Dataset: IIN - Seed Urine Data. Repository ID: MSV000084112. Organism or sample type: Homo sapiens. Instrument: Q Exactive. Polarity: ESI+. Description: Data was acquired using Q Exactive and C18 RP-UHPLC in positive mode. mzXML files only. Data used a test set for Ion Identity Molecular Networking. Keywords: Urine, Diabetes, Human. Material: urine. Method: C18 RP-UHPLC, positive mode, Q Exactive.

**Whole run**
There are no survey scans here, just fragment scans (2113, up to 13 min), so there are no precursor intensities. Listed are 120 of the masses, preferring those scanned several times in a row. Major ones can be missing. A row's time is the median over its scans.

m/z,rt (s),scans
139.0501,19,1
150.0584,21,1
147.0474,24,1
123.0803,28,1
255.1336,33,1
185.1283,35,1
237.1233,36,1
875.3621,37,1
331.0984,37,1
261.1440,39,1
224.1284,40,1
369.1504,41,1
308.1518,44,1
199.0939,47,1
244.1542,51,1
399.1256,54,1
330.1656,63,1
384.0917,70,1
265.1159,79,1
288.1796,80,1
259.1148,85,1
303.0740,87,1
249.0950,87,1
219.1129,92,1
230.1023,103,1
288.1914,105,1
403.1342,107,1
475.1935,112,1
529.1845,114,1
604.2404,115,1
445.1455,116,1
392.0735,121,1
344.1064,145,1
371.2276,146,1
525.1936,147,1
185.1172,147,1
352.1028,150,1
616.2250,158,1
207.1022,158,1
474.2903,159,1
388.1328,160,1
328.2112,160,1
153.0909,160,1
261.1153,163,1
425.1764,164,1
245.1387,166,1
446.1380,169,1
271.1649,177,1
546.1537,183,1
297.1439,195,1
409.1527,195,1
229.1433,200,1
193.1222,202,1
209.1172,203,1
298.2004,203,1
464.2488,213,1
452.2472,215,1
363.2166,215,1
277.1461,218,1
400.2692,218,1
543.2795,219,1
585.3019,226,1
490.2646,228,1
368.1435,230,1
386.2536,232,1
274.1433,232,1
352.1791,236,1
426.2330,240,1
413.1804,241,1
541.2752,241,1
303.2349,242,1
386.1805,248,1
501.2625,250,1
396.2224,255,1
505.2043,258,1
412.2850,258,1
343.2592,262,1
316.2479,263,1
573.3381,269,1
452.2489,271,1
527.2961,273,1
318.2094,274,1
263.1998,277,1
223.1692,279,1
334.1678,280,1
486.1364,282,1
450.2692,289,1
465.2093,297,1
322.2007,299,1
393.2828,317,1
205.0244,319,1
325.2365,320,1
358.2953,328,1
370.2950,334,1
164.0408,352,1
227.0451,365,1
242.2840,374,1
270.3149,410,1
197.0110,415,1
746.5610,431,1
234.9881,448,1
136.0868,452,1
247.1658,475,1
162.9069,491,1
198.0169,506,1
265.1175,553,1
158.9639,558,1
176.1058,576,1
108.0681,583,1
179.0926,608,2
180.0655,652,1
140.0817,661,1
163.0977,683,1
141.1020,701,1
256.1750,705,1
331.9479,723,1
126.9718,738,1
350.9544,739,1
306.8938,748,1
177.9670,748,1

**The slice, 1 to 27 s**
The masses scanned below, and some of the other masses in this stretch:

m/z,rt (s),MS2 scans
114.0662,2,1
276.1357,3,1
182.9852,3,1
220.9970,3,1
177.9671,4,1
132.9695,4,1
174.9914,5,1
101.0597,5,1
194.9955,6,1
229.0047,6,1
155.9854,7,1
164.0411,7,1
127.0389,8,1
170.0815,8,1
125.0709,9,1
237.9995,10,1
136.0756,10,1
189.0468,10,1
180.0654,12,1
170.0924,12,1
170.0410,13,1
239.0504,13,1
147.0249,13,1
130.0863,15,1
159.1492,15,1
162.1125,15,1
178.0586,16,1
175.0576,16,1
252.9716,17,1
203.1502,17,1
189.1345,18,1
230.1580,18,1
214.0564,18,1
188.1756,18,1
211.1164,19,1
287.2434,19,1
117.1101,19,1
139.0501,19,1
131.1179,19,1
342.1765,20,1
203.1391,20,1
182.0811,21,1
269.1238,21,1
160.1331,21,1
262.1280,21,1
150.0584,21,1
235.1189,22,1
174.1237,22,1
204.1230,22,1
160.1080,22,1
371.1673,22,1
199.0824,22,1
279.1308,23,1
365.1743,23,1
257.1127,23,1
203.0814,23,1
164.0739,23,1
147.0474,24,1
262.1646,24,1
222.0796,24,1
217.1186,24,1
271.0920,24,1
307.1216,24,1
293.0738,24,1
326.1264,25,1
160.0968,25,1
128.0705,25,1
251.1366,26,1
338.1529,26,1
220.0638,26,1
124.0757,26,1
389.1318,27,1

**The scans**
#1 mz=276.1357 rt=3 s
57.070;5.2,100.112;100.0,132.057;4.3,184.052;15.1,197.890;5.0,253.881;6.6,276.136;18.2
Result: The ion is C17H19NNaO+. This ion alone may not settle the call.
Fragment ions:
m/z 57.070 C4H9+
m/z 100.112 C6H14N+
m/z 276.136 precursor

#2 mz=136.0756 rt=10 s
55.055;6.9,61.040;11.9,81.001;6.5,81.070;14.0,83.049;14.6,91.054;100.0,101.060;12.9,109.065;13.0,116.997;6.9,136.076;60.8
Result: The ion is C8H10NO+.
Fragment ions:
m/z 55.055 C4H7+ (loss of C4H3NO)
m/z 81.070 C6H9+ (loss of C2HNO)
m/z 83.049 C5H7O+ (loss of C3H3N)
m/z 91.054 C7H7+ (loss of CH3NO)
m/z 109.065 C7H9O+ (loss of HCN)
m/z 136.076 precursor

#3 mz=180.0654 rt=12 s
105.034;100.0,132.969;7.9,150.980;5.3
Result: The ion is C9H10NO3+. Likely class: Benzene and substituted derivatives.
Fragment ions:
m/z 105.034 C7H5O+ (loss of C2H5NO2)

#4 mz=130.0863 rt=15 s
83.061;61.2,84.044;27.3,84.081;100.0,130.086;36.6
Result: Likely formula C6H11NO2 ([M+H]+, ion C6H12NO2+). Likely class: Carboxylic acids and derivatives.
Chance of each structure for C6H11NO2 [M+H]+:
Pipecolic acid, O=C(O)C1CCCCN1 17%
2-iminohexanoic acid, CCCCC(=N)C(=O)O 5%
2-imino-3-methylpentanoic acid, CCC(C)C(=N)C(=O)O 4%
none of these 74%
Fragment ions:
m/z 84.044 C4H6NO+ (loss of C2H6O)
m/z 84.081 C5H10N+ (loss of CH2O2)
m/z 130.086 precursor

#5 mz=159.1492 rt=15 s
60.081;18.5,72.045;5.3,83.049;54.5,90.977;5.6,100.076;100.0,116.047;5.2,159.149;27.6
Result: The ion is C8H19N2O+.
Chance of each structure for C8H19N2O [M]+:
(5-amino-5-oxopentyl)-trimethylazanium, C[N+](C)(C)CCCCC(N)=O 16%
CC(CC(N)=O)C[N+](C)(C)C (in silico) 15%
(5-amino-5-oxopentan-2-yl)-trimethylazanium, CC(CCC(N)=O)[N+](C)(C)C 9%
none of these 60%
Fragment ions:
m/z 60.081 C3H10N+ (loss of C5H9NO)
m/z 72.045 C3H6NO+ (loss of C5H13N)
m/z 83.049 C5H7O+
m/z 100.076 C5H10NO+ (loss of C3H9N)
m/z 159.149 precursor

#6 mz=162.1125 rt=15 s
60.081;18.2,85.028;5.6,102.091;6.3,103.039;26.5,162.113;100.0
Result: The ion is C7H16NO3+.
Fragment ions:
m/z 60.081 C3H10N+
m/z 85.028 C4H5O2+
m/z 102.091 C5H12NO+ (loss of C2H4O2)
m/z 103.039 C4H7O3+ (loss of C3H9N)
m/z 162.113 precursor

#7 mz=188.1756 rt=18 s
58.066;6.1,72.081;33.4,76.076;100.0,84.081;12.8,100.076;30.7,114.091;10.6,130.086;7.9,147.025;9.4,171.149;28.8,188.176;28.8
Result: The ion is C9H22N3O+.
Chance of each structure for C9H21N3O [M+H]+:
N1-Acetylspermidine, CC(=O)NCCCNCCCCN 27%
N8-Acetylspermidine, CC(=O)NCCCCNCCCN 4%
none of these 69%
Fragment ions:
m/z 58.066 C3H8N+
m/z 72.081 C4H10N+
m/z 76.076 C3H10NO+
m/z 84.081 C5H10N+
m/z 100.076 C5H10NO+ (loss of C4H12N2)
m/z 114.091 C6H12NO+ (loss of C3H10N2)
m/z 171.149 C9H19N2O+ (loss of NH3)
m/z 188.176 precursor

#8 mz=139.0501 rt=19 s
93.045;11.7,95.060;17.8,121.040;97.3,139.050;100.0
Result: C6H6N2O2, seen as [M+H]+. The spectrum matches Urocanic acid, O=C(O)C=Cc1c[nH]cn1 (MSI level 2). (Azoles).
Fragment ions:
m/z 93.045 C5H5N2+ (loss of CH2O2)
m/z 95.060 C5H7N2+ (loss of CO2)
m/z 121.040 C6H5N2O+ (loss of H2O)
m/z 139.050 precursor

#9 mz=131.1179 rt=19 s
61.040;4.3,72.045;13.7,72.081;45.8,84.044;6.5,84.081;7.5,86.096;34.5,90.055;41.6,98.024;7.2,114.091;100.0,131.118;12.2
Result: Level 2: N-acetylputrescine | C6H14N2O | [M+H]+ | CC(=O)NCCCCN. Belongs to Organic acids and derivatives > Carboximidic acids and derivatives.
Fragment ions:
m/z 72.045 C3H6NO+ (loss of C3H9N)
m/z 72.081 C4H10N+ from *CCCCN
m/z 84.081 C5H10N+ (loss of CH5NO)
m/z 86.096 C5H12N+ (loss of CH3NO)
m/z 114.091 C6H12NO+ (loss of NH3)
m/z 131.118 precursor

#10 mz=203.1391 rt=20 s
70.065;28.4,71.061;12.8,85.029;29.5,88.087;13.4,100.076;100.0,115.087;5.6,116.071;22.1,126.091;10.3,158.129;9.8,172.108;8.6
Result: The ion is C9H19N2O3+.
Fragment ions:
m/z 70.065 C4H8N+
m/z 71.061 C3H7N2+
m/z 85.029 C4H5O2+
m/z 100.076 C5H10NO+
m/z 115.087 C5H11N2O+ (loss of C4H8O2)
m/z 116.071 C5H10NO2+ (loss of C4H9NO)
m/z 126.091 C7H12NO+ (loss of C2H7NO2)

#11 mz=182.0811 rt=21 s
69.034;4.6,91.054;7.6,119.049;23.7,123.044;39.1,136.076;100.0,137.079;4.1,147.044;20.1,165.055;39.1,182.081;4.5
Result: Level 2: Tyrosine | C9H11NO3 | [M+H]+ | NC(Cc1ccc(O)cc1)C(=O)O. Class: Carboxylic acids and derivatives.
Fragment ions:
m/z 91.054 C7H7+ (loss of C2H5NO3)
m/z 119.049 C8H7O+ (loss of CH5NO2)
m/z 123.044 C7H7O2+ (loss of C2H5NO)
m/z 136.076 C8H10NO+ (loss of CH2O2)
m/z 147.044 C9H7O2+ (loss of H2O + NH3)
m/z 165.055 C9H9O3+ (loss of NH3)
m/z 182.081 precursor

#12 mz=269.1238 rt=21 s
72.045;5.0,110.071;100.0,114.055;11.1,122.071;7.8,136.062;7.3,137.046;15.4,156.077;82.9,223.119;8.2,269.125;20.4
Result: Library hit: N-Acetyl-L-carnosine; C11H16N4O4; [M+H]+; CC(=O)NCCC(=O)NC(Cc1cnc[nH]1)C(=O)O. Belongs to Organic acids and derivatives > Peptidomimetics.
Fragment ions:
m/z 72.045 C3H6NO+
m/z 110.071 C5H8N3+ histidine immonium
m/z 114.055 C5H8NO2+ from *C(=O)CCNC(C)=O
m/z 122.071 C6H8N3+
m/z 156.077 C6H10N3O2+ from *NC(Cc1cnc[nH]1)C(=O)O
m/z 223.119 C10H15N4O2+ (loss of CH2O2)
m/z 269.125 precursor

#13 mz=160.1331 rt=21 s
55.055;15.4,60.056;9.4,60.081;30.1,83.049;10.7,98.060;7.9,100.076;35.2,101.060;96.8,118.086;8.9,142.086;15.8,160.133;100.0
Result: The ion is C8H18NO2+. Likely class: Carboxylic acids and derivatives.
Fragment ions:
m/z 55.055 C4H7+
m/z 60.081 C3H10N+
m/z 83.049 C5H7O+
m/z 98.060 C5H8NO+
m/z 100.076 C5H10NO+ (loss of C3H8O)
m/z 101.060 C5H9O2+ (loss of C3H9N)
m/z 118.086 C5H12NO2+ (loss of C3H6)
m/z 160.133 precursor

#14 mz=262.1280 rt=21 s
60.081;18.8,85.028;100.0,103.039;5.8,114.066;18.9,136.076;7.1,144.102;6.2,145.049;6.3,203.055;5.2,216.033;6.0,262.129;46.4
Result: Lipid: CAR 4:1;O2 (C11H19NO6, [M+H]+).
Fragment ions:
m/z 60.081 C3H10N+
m/z 85.028 C4H5O2+
m/z 103.039 C4H7O3+
m/z 136.076 C8H10NO+
m/z 144.102 C7H14NO2+
m/z 145.049 C6H9O4+
m/z 203.055 C8H11O6+ (loss of C3H9N)
m/z 262.129 precursor

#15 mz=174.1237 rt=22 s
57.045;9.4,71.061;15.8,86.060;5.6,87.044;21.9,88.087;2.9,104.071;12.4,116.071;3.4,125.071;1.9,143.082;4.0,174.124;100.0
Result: Likely formula C7H15N3O2 ([M+H]+, ion C7H16N3O2+). Likely class: Carboxylic acids and derivatives.
Chance of each structure for C7H15N3O2 [M+H]+:
CN=C(NC)NCCCC(=O)O (in silico) 21%
none of these 79%
Fragment ions:
m/z 57.045 C2H5N2+
m/z 71.061 C3H7N2+
m/z 86.060 C4H8NO+ (loss of C3H8N2O)
m/z 87.044 C4H7O2+ (loss of C3H9N3)
m/z 88.087 C3H10N3+ (loss of C4H6O2)
m/z 104.071 C4H10NO2+ (loss of C3H6N2)
m/z 116.071 C5H10NO2+ (loss of C2H6N2)
m/z 125.071 C6H9N2O+
m/z 143.082 C6H11N2O2+ (loss of CH5N)
m/z 174.124 precursor

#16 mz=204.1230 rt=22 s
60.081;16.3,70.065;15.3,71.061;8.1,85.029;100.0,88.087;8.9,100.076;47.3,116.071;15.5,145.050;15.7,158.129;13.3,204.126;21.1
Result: The ion is C9H18NO4+.
Fragment ions:
m/z 60.081 C3H10N+
m/z 70.065 C4H8N+
m/z 85.029 C4H5O2+
m/z 100.076 C5H10NO+
m/z 116.071 C5H10NO2+ (loss of C4H8O2)
m/z 145.050 C6H9O4+ (loss of C3H9N)

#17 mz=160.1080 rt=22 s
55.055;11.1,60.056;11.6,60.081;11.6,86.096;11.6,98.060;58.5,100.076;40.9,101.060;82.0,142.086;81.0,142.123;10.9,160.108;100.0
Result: Likely formula C6H13N3O2 ([M+H]+, ion C6H14N3O2+).
Chance of each structure for C6H13N3O2 [M+H]+:
delta-guanidinovaleric acid, N=C(N)NCCCCC(=O)O 14%
none of these 86%
Fragment ions:
m/z 55.055 C4H7+
m/z 60.081 C3H10N+
m/z 86.096 C5H12N+ (loss of CH2N2O2)
m/z 98.060 C5H8NO+ (loss of CH6N2O)
m/z 100.076 C5H10NO+ (loss of CH4N2O)
m/z 101.060 C5H9O2+ (loss of CH5N3)
m/z 160.108 precursor

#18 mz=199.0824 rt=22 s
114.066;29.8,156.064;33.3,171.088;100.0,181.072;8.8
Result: Likely formula C7H10N4O3 ([M+H]+, ion C7H11N4O3+). Likely class: Diazines.
Fragment ions:
m/z 114.066 C4H8N3O+ (loss of C3H3NO2)
m/z 156.064 C5H8N4O2+•
m/z 171.088 C6H11N4O2+ (loss of CO)
m/z 181.072 C7H9N4O2+ (loss of H2O)

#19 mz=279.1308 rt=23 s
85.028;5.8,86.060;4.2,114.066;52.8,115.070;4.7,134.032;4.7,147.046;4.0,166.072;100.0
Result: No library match. No formula scored well. By mass alone: 166.072 C6H8N5O+, 114.066 C4H8N3O+, 85.028 C4H5O2+.

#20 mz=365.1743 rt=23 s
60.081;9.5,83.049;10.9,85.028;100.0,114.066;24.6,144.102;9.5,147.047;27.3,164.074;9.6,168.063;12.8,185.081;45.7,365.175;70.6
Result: Tentative composition C15H29N2O6S+. This scan alone may not settle the call.
Fragment ions:
m/z 60.081 C3H10N+
m/z 83.049 C5H7O+
m/z 85.028 C4H5O2+
m/z 144.102 C7H14NO2+
m/z 147.047 C6H11O2S+
m/z 164.074 C6H14NO2S+
m/z 185.081 C9H13O4+
m/z 365.175 precursor

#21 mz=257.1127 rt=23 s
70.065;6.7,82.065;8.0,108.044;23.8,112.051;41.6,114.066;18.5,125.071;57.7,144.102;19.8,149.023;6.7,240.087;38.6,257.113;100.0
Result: Likely formula C11H16N2O5 ([M+H]+, ion C11H17N2O5+).
Chance of each structure for C11H16N2O5 [M+H]+:
1-(beta-Ribofuranosyl)-1,4-dihydronicotinamide, NC(=O)C1=CN(C2OC(CO)C(O)C2O)C=CC1 45%
none of these 55%
Fragment ions:
m/z 70.065 C4H8N+
m/z 82.065 C5H8N+
m/z 108.044 C6H6NO+
m/z 125.071 C6H9N2O+
m/z 144.102 C7H14NO2+
m/z 149.023 C8H5O3+
m/z 240.087 C11H14NO5+ (loss of NH3)
m/z 257.113 precursor

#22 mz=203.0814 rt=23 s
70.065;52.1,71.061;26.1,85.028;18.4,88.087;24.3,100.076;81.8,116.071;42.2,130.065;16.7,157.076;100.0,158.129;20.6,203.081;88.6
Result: The ion is C11H11N2O2+.

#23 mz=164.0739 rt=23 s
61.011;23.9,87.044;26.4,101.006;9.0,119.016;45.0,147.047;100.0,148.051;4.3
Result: The ion is C6H14NO2S+. Likely class: Carboxylic acids and derivatives.
Fragment ions:
m/z 61.011 C2H5S+
m/z 87.044 C4H7O2+ (loss of C2H7NS)
m/z 101.006 C4H5OS+
m/z 119.016 C4H7O2S+ (loss of C2H7N)
m/z 147.047 C6H11O2S+ (loss of NH3)

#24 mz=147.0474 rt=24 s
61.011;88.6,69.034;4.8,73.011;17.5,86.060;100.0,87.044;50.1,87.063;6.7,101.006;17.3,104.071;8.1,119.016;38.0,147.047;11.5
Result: The ion is C6H11O2S+. This ion alone may not settle the call.
Fragment ions:
m/z 61.011 C2H5S+ (loss of C4H6O2)
m/z 69.034 C4H5O+ (loss of C2H6OS)
m/z 73.011 C3H5S+ (loss of C3H6O2)
m/z 87.044 C4H7O2+ (loss of C2H4S)
m/z 101.006 C4H5OS+ (loss of C2H6O)
m/z 119.016 C4H7O2S+ (loss of C2H4)
m/z 147.047 precursor

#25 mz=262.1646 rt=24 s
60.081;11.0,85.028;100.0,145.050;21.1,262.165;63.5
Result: Level 3: CAR 5:0;O | C12H23NO5 | [M+H]+. Only the carbons, unsaturation and extra oxygens of the chain are known.
Fragment ions:
m/z 60.081 C3H10N+
m/z 85.028 C4H5O2+
m/z 145.050 C6H9O4+
m/z 262.165 precursor

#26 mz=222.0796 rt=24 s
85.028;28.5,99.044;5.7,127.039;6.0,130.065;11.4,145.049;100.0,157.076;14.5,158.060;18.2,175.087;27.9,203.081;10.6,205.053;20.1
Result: Tentative composition C8H16NO4S+. The call may need more than this one scan.
Fragment ions:
m/z 85.028 C4H5O2+
m/z 99.044 C5H7O2+
m/z 127.039 C6H7O3+
m/z 145.049 C6H9O4+ (loss of C2H7NS)
m/z 205.053 C8H13O4S+ (loss of NH3)

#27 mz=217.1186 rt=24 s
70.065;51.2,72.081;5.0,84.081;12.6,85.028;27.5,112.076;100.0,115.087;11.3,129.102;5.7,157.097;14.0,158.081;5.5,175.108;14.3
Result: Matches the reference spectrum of 2,5-Bis(acetylamino)pentanoic acid. Formula C9H16N2O4, ion [M+H]+, structure CC(=O)NCCCC(NC(C)=O)C(=O)O. Class: Organic acids and derivatives / Carboxylic acids and derivatives.
Fragment ions:
m/z 70.065 C4H8N+
m/z 72.081 C4H10N+
m/z 84.081 C5H10N+
m/z 85.028 C4H5O2+
m/z 112.076 C6H10NO+
m/z 115.087 C5H11N2O+
m/z 129.102 C6H13N2O+ (loss of C3H4O3)
m/z 157.097 C7H13N2O2+ (loss of C2H4O2)
m/z 158.081 C7H12NO3+ (loss of C2H5NO)
m/z 175.108 C7H15N2O3+ (loss of C2H2O)

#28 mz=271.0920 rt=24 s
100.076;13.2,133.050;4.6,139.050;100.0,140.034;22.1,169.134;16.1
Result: Likely formula C11H14N2O6 ([M+H]+, ion C11H15N2O6+).
Chance of each structure for C11H14N2O6 [M+H]+:
1 Beta-ribofuranosylpyridin-4-one 3-carboxamide, NC(=O)c1cn(C2OC(CO)C(O)C2O)ccc1=O 14%
NC(=O)c1cccn(C2OC(CO)C(O)C2O)c1=O 6%
none of these 80%
Fragment ions:
m/z 100.076 C5H10NO+
m/z 133.050 C5H9O4+
m/z 139.050 C6H7N2O2+
m/z 140.034 C6H6NO3+

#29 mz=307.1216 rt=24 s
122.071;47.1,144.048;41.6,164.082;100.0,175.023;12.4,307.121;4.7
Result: Likely formula C14H19N4O2S ([M]+, ion C14H19N4O2S+). Likely class: Diazines.
Chance of each structure for C14H19N4O2S [M]+:
CC(=O)Nc1nc(C)ncc1C[n+]1csc(CCO)c1C (in silico) 20%
CC(=O)OCCc1sc[n+](Cc2cnc(C)nc2N)c1C 9%
CC(=O)Nc1ccc(C[n+]2csc(CCO)c2C)c(N)n1 3%
none of these 68%
Fragment ions:
m/z 122.071 C6H8N3+
m/z 144.048 C6H10NOS+
m/z 164.082 C8H10N3O+
m/z 307.121 precursor

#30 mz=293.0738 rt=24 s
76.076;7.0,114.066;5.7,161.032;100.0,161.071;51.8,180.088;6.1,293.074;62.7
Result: Elutes with scan 28, and the two masses fit one molecule, C11H14N2O6, as [M+H]+ there and [M+Na]+ here. That would make the ion C11H14N2NaO6+.
Fragment ions:
m/z 76.076 C3H10NO+
m/z 161.032 C6H6N2NaO2+
m/z 161.071 C9H9N2O+
m/z 293.074 precursor

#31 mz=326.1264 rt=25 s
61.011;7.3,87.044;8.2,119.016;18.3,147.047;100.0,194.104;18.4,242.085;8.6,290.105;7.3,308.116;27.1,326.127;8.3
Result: Likely formula C12H23NO7S ([M+H]+, ion C12H24NO7S+).
Fragment ions:
m/z 61.011 C2H5S+
m/z 87.044 C4H7O2+
m/z 119.016 C4H7O2S+
m/z 147.047 C6H11O2S+
m/z 242.085 C11H16NO3S+
m/z 290.105 C12H20NO5S+ (loss of 2 H2O)
m/z 308.116 C12H22NO6S+ (loss of H2O)
m/z 326.127 precursor

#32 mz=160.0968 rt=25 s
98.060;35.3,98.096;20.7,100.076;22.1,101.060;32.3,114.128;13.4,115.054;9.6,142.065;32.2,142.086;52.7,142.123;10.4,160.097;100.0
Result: Likely formula C7H13NO3 ([M+H]+, ion C7H14NO3+).
Fragment ions:
m/z 98.060 C5H8NO+ (loss of C2H6O2)
m/z 98.096 C6H12N+ (loss of CH2O3)
m/z 100.076 C5H10NO+ (loss of C2H4O2)
m/z 101.060 C5H9O2+ (loss of C2H5NO)
m/z 142.086 C7H12NO2+ (loss of H2O)
m/z 160.097 precursor

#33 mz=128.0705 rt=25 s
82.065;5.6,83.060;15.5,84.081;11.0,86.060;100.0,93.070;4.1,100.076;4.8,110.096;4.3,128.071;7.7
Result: Likely formula C6H9NO2 ([M+H]+, ion C6H10NO2+).
Fragment ions:
m/z 82.065 C5H8N+ (loss of CH2O2)
m/z 84.081 C5H10N+ (loss of CO2)
m/z 86.060 C4H8NO+ (loss of C2H2O)
m/z 100.076 C5H10NO+ (loss of CO)
m/z 128.071 precursor

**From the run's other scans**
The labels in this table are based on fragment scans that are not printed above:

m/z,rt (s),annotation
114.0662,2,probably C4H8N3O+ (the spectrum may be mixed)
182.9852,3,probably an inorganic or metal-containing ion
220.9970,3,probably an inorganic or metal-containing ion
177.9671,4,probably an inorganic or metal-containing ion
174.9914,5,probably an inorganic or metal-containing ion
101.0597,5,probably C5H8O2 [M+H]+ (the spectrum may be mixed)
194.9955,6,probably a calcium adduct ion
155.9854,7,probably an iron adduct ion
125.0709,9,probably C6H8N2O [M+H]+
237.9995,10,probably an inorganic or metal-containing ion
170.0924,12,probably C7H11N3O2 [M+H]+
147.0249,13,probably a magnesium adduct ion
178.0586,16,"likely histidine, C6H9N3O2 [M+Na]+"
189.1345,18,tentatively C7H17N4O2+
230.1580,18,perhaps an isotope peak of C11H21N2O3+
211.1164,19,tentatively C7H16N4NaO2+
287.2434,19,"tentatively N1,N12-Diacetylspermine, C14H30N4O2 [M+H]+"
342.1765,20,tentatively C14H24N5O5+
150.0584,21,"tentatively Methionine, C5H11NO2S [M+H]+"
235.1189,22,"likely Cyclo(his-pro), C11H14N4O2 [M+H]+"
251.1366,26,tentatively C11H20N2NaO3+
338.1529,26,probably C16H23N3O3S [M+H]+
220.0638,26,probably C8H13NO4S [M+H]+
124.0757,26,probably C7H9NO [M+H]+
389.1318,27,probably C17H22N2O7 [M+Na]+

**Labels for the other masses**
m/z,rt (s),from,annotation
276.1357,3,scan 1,probably C17H19NNaO+
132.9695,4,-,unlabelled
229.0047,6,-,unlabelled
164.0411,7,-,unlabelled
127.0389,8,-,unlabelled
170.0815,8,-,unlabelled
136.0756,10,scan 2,C8H10NO+
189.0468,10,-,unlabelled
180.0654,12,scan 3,C9H10NO3+
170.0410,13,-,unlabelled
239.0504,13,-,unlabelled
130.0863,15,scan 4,probably C6H11NO2 [M+H]+
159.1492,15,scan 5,C8H19N2O+
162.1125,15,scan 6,C7H16NO3+
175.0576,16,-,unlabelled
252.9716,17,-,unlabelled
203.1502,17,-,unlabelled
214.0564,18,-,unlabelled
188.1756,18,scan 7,C9H22N3O+
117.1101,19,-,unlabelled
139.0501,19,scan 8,"putatively Urocanic acid, C6H6N2O2 [M+H]+"
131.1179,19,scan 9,"putatively N-acetylputrescine, C6H14N2O [M+H]+"
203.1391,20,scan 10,C9H19N2O3+
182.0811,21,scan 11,"putatively Tyrosine, C9H11NO3 [M+H]+"
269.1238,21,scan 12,"putatively N-Acetyl-L-carnosine, C11H16N4O4 [M+H]+"
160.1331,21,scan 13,C8H18NO2+
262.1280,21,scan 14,"CAR 4:1;O2, C11H19NO6 [M+H]+"
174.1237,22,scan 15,probably C7H15N3O2 [M+H]+
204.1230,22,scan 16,C9H18NO4+
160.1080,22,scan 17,probably C6H13N3O2 [M+H]+
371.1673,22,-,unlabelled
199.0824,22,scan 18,probably C7H10N4O3 [M+H]+
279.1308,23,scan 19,unlabelled
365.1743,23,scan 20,tentatively C15H29N2O6S+
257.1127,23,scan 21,probably C11H16N2O5 [M+H]+
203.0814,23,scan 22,probably C11H11N2O2+
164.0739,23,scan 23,C6H14NO2S+
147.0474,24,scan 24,probably C6H11O2S+
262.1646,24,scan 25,"CAR 5:0;O, C12H23NO5 [M+H]+"
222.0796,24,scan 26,tentatively C8H16NO4S+
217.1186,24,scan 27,"putatively 2,5-Bis(acetylamino)pentanoic acid, C9H16N2O4 [M+H]+"
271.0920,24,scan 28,probably C11H14N2O6 [M+H]+
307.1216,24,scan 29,probably C14H19N4O2S [M]+
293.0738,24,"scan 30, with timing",probably [M+Na]+ of the molecule that gives 271.0920 (C11H14N2O6)
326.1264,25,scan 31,probably C12H23NO7S [M+H]+
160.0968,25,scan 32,probably C7H13NO3 [M+H]+
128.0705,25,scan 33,probably C6H9NO2 [M+H]+

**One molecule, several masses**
- At 24 s, 2 masses probably come from one molecule, C11H14N2O6: 271.0920 [M+H]+ and 293.0738 [M+Na]+.